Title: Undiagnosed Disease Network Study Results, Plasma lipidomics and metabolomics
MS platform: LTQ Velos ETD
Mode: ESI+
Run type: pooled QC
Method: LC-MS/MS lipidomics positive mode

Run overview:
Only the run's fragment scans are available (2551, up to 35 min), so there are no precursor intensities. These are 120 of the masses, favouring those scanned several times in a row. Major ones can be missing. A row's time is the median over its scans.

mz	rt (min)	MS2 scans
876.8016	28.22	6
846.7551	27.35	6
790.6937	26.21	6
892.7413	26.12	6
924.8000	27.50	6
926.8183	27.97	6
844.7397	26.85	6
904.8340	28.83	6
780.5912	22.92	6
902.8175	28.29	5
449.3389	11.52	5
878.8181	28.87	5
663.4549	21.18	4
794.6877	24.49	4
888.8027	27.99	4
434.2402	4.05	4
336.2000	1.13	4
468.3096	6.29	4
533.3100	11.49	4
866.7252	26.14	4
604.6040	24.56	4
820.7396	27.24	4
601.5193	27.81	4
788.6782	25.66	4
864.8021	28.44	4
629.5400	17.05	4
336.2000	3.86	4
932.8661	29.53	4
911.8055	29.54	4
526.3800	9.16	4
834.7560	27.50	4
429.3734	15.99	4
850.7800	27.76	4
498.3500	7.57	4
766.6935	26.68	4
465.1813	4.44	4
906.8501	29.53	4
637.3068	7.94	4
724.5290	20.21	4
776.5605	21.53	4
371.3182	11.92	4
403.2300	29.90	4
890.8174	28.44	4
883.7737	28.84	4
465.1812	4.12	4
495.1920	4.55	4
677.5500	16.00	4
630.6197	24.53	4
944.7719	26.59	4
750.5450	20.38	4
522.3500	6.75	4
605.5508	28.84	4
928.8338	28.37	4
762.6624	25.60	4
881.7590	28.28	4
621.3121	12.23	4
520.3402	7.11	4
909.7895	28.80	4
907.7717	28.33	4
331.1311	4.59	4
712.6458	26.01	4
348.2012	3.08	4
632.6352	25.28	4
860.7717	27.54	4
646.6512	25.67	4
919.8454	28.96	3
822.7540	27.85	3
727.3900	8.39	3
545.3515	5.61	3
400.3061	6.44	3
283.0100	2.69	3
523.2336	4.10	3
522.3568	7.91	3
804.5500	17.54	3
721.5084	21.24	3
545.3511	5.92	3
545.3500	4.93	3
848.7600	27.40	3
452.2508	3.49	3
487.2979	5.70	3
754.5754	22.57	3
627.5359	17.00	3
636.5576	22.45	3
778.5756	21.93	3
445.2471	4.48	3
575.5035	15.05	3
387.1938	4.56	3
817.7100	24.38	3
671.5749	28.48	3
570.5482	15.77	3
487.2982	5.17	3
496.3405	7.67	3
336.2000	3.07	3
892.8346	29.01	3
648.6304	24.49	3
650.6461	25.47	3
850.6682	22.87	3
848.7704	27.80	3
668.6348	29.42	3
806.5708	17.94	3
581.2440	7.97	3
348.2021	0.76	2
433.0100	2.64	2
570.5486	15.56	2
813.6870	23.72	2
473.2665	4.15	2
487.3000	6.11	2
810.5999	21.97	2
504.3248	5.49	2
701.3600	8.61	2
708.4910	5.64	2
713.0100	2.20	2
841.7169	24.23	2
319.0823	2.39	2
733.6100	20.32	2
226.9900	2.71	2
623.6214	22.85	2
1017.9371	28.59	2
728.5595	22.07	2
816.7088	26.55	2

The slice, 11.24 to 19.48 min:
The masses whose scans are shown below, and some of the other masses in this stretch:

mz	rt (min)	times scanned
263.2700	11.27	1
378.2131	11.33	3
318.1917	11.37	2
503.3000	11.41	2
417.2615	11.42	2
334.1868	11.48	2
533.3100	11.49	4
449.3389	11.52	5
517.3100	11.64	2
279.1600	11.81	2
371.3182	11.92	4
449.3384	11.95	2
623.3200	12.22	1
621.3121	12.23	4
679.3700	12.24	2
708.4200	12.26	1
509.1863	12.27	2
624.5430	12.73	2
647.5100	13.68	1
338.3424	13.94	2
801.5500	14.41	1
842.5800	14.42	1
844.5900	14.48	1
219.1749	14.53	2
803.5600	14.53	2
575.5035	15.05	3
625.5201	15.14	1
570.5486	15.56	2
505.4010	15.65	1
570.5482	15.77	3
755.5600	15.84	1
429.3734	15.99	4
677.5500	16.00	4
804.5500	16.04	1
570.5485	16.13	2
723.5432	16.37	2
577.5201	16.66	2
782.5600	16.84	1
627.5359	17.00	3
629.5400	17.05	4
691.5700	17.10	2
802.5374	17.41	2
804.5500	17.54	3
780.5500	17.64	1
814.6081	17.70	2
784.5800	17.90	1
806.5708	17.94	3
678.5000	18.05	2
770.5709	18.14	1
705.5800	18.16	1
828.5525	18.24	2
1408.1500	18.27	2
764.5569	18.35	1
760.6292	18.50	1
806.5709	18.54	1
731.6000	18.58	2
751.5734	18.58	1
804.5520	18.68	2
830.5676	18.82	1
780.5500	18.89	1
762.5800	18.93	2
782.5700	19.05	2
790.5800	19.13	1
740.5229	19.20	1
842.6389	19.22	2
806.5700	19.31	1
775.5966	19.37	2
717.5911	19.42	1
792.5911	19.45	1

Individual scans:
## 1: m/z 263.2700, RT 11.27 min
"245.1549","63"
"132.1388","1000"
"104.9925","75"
Ion formula probably C14H35N2O2+.
Assigned peaks: 132.1388 C7H18NO+

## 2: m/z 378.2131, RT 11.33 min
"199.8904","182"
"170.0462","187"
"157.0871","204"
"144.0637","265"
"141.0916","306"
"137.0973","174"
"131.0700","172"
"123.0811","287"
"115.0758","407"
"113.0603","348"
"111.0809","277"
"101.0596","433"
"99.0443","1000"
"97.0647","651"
Ion formula probably C17H32NO8+. The call may need more than this one scan.
Assigned peaks: 170.0462 C7H8NO4+; 157.0871 C8H13O3+; 141.0916 C8H13O2+; 137.0973 C9H13O+; 131.0700 C6H11O3+; 123.0811 C8H11O+; 115.0758 C6H11O2+; 113.0603 C6H9O2+; 111.0809 C7H11O+; 101.0596 C5H9O2+; 99.0443 C5H7O2+; 97.0647 C6H9O+

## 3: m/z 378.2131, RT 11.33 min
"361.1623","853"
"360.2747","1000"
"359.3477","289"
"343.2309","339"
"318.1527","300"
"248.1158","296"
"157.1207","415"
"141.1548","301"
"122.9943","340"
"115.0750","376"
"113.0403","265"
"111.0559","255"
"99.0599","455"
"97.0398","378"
Low-mass fragments fit 111.0559 C5H7N2O+, 97.0398 C4H5N2O+.

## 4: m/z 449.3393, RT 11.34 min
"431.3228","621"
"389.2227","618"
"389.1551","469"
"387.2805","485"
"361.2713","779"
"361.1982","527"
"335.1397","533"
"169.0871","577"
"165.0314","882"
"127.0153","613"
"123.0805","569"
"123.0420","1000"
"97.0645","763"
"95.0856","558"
Ion formula probably C26H45N2O4+. This scan alone may not settle the call.

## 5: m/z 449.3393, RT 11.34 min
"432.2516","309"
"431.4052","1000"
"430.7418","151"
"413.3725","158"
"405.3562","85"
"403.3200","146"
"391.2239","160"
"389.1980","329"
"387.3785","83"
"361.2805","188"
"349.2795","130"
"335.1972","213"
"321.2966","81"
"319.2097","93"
Ion formula probably C26H45N2O4+. This scan alone may not settle the call.

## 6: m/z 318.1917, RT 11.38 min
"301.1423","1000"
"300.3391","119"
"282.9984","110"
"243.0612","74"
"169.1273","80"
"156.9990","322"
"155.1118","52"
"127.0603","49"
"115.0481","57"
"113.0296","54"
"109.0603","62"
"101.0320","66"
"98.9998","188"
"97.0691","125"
Composition C15H28NO6+; not identified further. This scan alone may not settle the call. Some main peaks are unassigned, so the spectrum may be mixed.

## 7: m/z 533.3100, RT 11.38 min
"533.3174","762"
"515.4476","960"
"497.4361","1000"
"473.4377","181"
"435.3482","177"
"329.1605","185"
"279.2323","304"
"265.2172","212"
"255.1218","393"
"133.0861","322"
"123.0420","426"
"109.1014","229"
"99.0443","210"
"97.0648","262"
Ion formula probably C28H46NaO8+. This scan alone may not settle the call.
Assigned peaks: 329.1605 C16H25O7+; 279.2323 C18H31O2+; 265.2172 C17H29O2+; 255.1218 C11H20NaO5+; 123.0420 C5H8NaO2+; 109.1014 C8H13+; 99.0443 C5H7O2+; 97.0648 C6H9O+

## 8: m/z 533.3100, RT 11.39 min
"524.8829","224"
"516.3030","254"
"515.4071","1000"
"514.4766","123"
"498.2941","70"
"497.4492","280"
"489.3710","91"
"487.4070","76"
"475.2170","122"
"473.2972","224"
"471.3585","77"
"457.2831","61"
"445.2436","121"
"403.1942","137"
Ion formula probably C30H45O8+. This scan alone may not settle the call. Some main peaks are unassigned, so the spectrum may be mixed.

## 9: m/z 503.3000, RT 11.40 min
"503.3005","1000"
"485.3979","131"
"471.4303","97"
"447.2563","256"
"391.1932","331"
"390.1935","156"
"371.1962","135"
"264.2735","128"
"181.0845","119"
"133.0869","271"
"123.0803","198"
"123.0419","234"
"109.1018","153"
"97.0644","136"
Low-mass fragments fit 133.0869 C6H13O3+, 109.1018 C8H13+.

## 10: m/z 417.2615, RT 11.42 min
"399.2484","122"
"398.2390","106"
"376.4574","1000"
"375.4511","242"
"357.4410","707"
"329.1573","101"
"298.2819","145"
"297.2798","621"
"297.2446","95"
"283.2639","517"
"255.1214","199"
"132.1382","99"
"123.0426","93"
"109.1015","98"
Low-mass fragments fit 132.1382 C7H18NO+, 109.1015 C8H13+.

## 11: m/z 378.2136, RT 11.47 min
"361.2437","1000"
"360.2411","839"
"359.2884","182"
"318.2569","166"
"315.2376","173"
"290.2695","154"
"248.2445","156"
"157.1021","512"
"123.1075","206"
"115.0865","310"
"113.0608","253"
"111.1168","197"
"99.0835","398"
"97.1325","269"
Low-mass fragments fit 157.1021 C12H13+, 115.0865 C5H11N2O+, 111.1168 C8H15+.

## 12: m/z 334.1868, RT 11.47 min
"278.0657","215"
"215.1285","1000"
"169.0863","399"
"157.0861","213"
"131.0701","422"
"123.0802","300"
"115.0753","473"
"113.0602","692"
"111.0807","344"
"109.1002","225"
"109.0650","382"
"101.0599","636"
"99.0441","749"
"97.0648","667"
Ion formula probably C15H28NO7+. The call may need more than this one scan.
Assigned peaks: 215.1285 C11H19O4+; 169.0863 C9H13O3+; 157.0861 C8H13O3+; 131.0701 C6H11O3+; 123.0802 C8H11O+; 115.0753 C6H11O2+; 113.0602 C6H9O2+; 111.0807 C7H11O+; 109.0650 C7H9O+; 101.0599 C5H9O2+; 99.0441 C5H7O2+; 97.0648 C6H9O+

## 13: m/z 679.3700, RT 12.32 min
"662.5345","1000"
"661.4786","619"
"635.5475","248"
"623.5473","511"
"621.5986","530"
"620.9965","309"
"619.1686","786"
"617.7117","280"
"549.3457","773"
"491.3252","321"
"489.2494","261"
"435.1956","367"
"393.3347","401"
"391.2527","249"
Ion formula probably C36H55O12+.

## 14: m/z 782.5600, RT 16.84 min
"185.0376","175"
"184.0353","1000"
Ion formula probably C44H79NO8P+. The selected precursor is its M+2 isotope peak.

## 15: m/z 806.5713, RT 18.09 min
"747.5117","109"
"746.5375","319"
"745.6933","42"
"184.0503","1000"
Ion formula probably C46H81NO8P+.

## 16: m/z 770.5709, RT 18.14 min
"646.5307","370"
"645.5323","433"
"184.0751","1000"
Composition C43H81NO8P+; not identified further. This scan alone may not settle the call.

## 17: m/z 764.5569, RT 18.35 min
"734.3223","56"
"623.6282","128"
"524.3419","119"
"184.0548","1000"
Ion formula probably C44H79NO7P+. This scan alone may not settle the call. Some main peaks are unassigned, so the spectrum may be mixed.

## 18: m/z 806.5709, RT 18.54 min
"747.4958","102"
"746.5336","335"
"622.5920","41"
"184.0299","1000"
Ion formula probably C46H81NO8P+. This scan alone may not settle the call.

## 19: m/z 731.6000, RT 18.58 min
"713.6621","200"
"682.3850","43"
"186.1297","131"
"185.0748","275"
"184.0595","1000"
Ion formula probably C41H82N2O6P+. The selected precursor is its M+2 isotope peak.

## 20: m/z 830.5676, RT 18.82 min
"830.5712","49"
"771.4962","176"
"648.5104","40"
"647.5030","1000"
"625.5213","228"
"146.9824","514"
C46H82NNaO8P+; most likely C46H82NO8P as [M+Na]+. No structure assigned. Likely class: Glycerophospholipids.
Assigned peaks: 830.5712 C46H82NNaO8P+ (precursor); 771.4962 C43H73NaO8P+; 625.5213 C41H69O4+; 146.9824 C2H5NaO4P+

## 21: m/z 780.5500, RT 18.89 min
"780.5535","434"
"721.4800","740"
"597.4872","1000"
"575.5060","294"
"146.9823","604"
C42H80NNaO8P+; most likely C42H80NO8P as [M+Na]+. No structure assigned. Likely class: Glycerophospholipids.
Assigned peaks: 780.5535 C42H80NNaO8P+ (precursor); 721.4800 C39H71NaO8P+; 575.5060 C37H67O4+; 146.9823 C2H5NaO4P+

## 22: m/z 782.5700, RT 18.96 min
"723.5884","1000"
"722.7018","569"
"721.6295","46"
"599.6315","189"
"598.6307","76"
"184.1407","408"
Ion formula probably C44H81NO8P+. Some main peaks are unassigned, so the spectrum may be mixed.

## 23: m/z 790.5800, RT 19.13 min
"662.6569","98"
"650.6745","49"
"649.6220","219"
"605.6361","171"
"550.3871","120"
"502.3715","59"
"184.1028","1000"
Ion formula probably C46H81NO7P+. This scan alone may not settle the call.

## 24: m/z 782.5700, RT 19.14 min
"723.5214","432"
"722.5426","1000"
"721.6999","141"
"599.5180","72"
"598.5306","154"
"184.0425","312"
Ion formula probably C44H81NO8P+.

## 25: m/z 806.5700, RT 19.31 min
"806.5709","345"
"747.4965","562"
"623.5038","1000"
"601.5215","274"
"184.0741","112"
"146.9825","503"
Probably PC 36:3, C44H82NO8P, as [M+Na]+.
Assigned peaks: 806.5709 C44H82NNaO8P+ (precursor); 747.4965 C41H73NaO8P+; 601.5215 C39H69O4+; 146.9825 C2H5NaO4P+

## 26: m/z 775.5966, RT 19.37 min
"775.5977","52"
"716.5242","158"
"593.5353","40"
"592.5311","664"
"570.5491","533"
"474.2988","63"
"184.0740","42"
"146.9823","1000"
Ion formula probably C42H84N2O8P+. Likely class: Glycerophospholipids. This scan alone may not settle the call.
Assigned peaks: 775.5977 C42H84N2O8P+ (precursor); 716.5242 C39H75NO8P+; 592.5311 C37H70NO4+; 474.2988 C24H45NO6P+; 184.0740 C5H15NO4P+

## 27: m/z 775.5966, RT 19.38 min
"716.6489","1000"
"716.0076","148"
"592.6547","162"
Ion formula probably C42H84N2O8P+. This scan alone may not settle the call. Some main peaks are unassigned, so the spectrum may be mixed.

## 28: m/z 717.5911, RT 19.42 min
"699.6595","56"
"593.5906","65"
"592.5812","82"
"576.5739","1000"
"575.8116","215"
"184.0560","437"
C40H82N2O6P+; most likely C40H81N2O6P as [M+H]+. No structure assigned. Likely class: Organic phosphoric acids and derivatives.
Assigned peaks: 576.5739 C38H74NO2+

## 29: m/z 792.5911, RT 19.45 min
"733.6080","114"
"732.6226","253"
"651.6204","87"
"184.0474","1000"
Ion formula probably C46H83NO7P+. Some main peaks are unassigned, so the spectrum may be mixed.

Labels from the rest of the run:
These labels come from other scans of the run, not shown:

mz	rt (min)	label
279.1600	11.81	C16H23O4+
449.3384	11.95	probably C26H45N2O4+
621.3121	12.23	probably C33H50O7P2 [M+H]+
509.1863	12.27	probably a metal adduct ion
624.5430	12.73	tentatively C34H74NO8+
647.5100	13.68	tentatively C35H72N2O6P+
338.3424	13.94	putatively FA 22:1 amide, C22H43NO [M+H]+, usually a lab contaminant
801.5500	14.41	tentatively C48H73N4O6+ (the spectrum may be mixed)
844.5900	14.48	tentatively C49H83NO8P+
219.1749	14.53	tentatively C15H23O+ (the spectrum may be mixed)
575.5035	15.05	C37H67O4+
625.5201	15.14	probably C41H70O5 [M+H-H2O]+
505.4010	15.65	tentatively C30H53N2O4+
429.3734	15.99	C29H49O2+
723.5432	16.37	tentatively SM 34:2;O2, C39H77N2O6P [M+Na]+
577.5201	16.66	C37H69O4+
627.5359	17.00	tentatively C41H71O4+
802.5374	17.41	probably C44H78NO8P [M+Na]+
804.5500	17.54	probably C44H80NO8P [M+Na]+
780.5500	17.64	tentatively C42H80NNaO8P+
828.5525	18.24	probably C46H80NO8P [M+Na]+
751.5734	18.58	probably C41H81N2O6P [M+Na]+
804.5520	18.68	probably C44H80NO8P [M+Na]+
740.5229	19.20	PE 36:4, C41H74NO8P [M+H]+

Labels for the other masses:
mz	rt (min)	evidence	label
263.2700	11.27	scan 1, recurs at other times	tentatively C14H35N2O2+ (perhaps background, or a peak's tail)
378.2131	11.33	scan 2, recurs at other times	tentatively C17H32NO8+ (perhaps background, or a peak's tail)
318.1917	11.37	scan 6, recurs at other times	probably C15H28NO6+ (the spectrum may be mixed) (perhaps background, or a peak's tail)
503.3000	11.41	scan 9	unassigned
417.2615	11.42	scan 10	unassigned
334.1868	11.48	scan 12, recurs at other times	tentatively C15H28NO7+ (perhaps background, or a peak's tail)
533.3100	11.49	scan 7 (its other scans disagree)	tentatively C28H46NaO8+
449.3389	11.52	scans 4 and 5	tentatively C26H45N2O4+
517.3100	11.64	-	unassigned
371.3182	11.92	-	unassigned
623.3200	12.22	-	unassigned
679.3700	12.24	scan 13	tentatively C36H55O12+
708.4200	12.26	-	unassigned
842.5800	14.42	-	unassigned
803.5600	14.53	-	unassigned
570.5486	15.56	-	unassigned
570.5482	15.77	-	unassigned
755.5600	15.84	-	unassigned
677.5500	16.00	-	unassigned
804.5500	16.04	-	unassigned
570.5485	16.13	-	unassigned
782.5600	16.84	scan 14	perhaps an isotope peak of C44H79NO8P+
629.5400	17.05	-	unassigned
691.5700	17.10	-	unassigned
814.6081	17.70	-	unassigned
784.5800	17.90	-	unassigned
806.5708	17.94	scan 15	tentatively C46H81NO8P+
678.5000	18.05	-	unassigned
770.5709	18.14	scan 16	probably C43H81NO8P+
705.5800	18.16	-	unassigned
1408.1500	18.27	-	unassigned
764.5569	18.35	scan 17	tentatively C44H79NO7P+ (the spectrum may be mixed)
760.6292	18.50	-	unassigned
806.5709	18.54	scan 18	tentatively C46H81NO8P+
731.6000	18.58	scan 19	perhaps an isotope peak of C41H82N2O6P+
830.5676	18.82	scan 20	probably C46H82NO8P [M+Na]+
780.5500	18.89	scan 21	probably C42H80NO8P [M+Na]+
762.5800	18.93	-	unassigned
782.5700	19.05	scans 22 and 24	tentatively C44H81NO8P+ (the spectrum may be mixed)
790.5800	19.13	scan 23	tentatively C46H81NO7P+
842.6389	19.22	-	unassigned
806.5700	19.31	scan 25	likely PC 36:3, C44H82NO8P [M+Na]+
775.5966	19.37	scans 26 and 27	tentatively C42H84N2O8P+
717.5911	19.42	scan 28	probably C40H81N2O6P [M+H]+
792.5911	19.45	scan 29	tentatively C46H83NO7P+ (the spectrum may be mixed)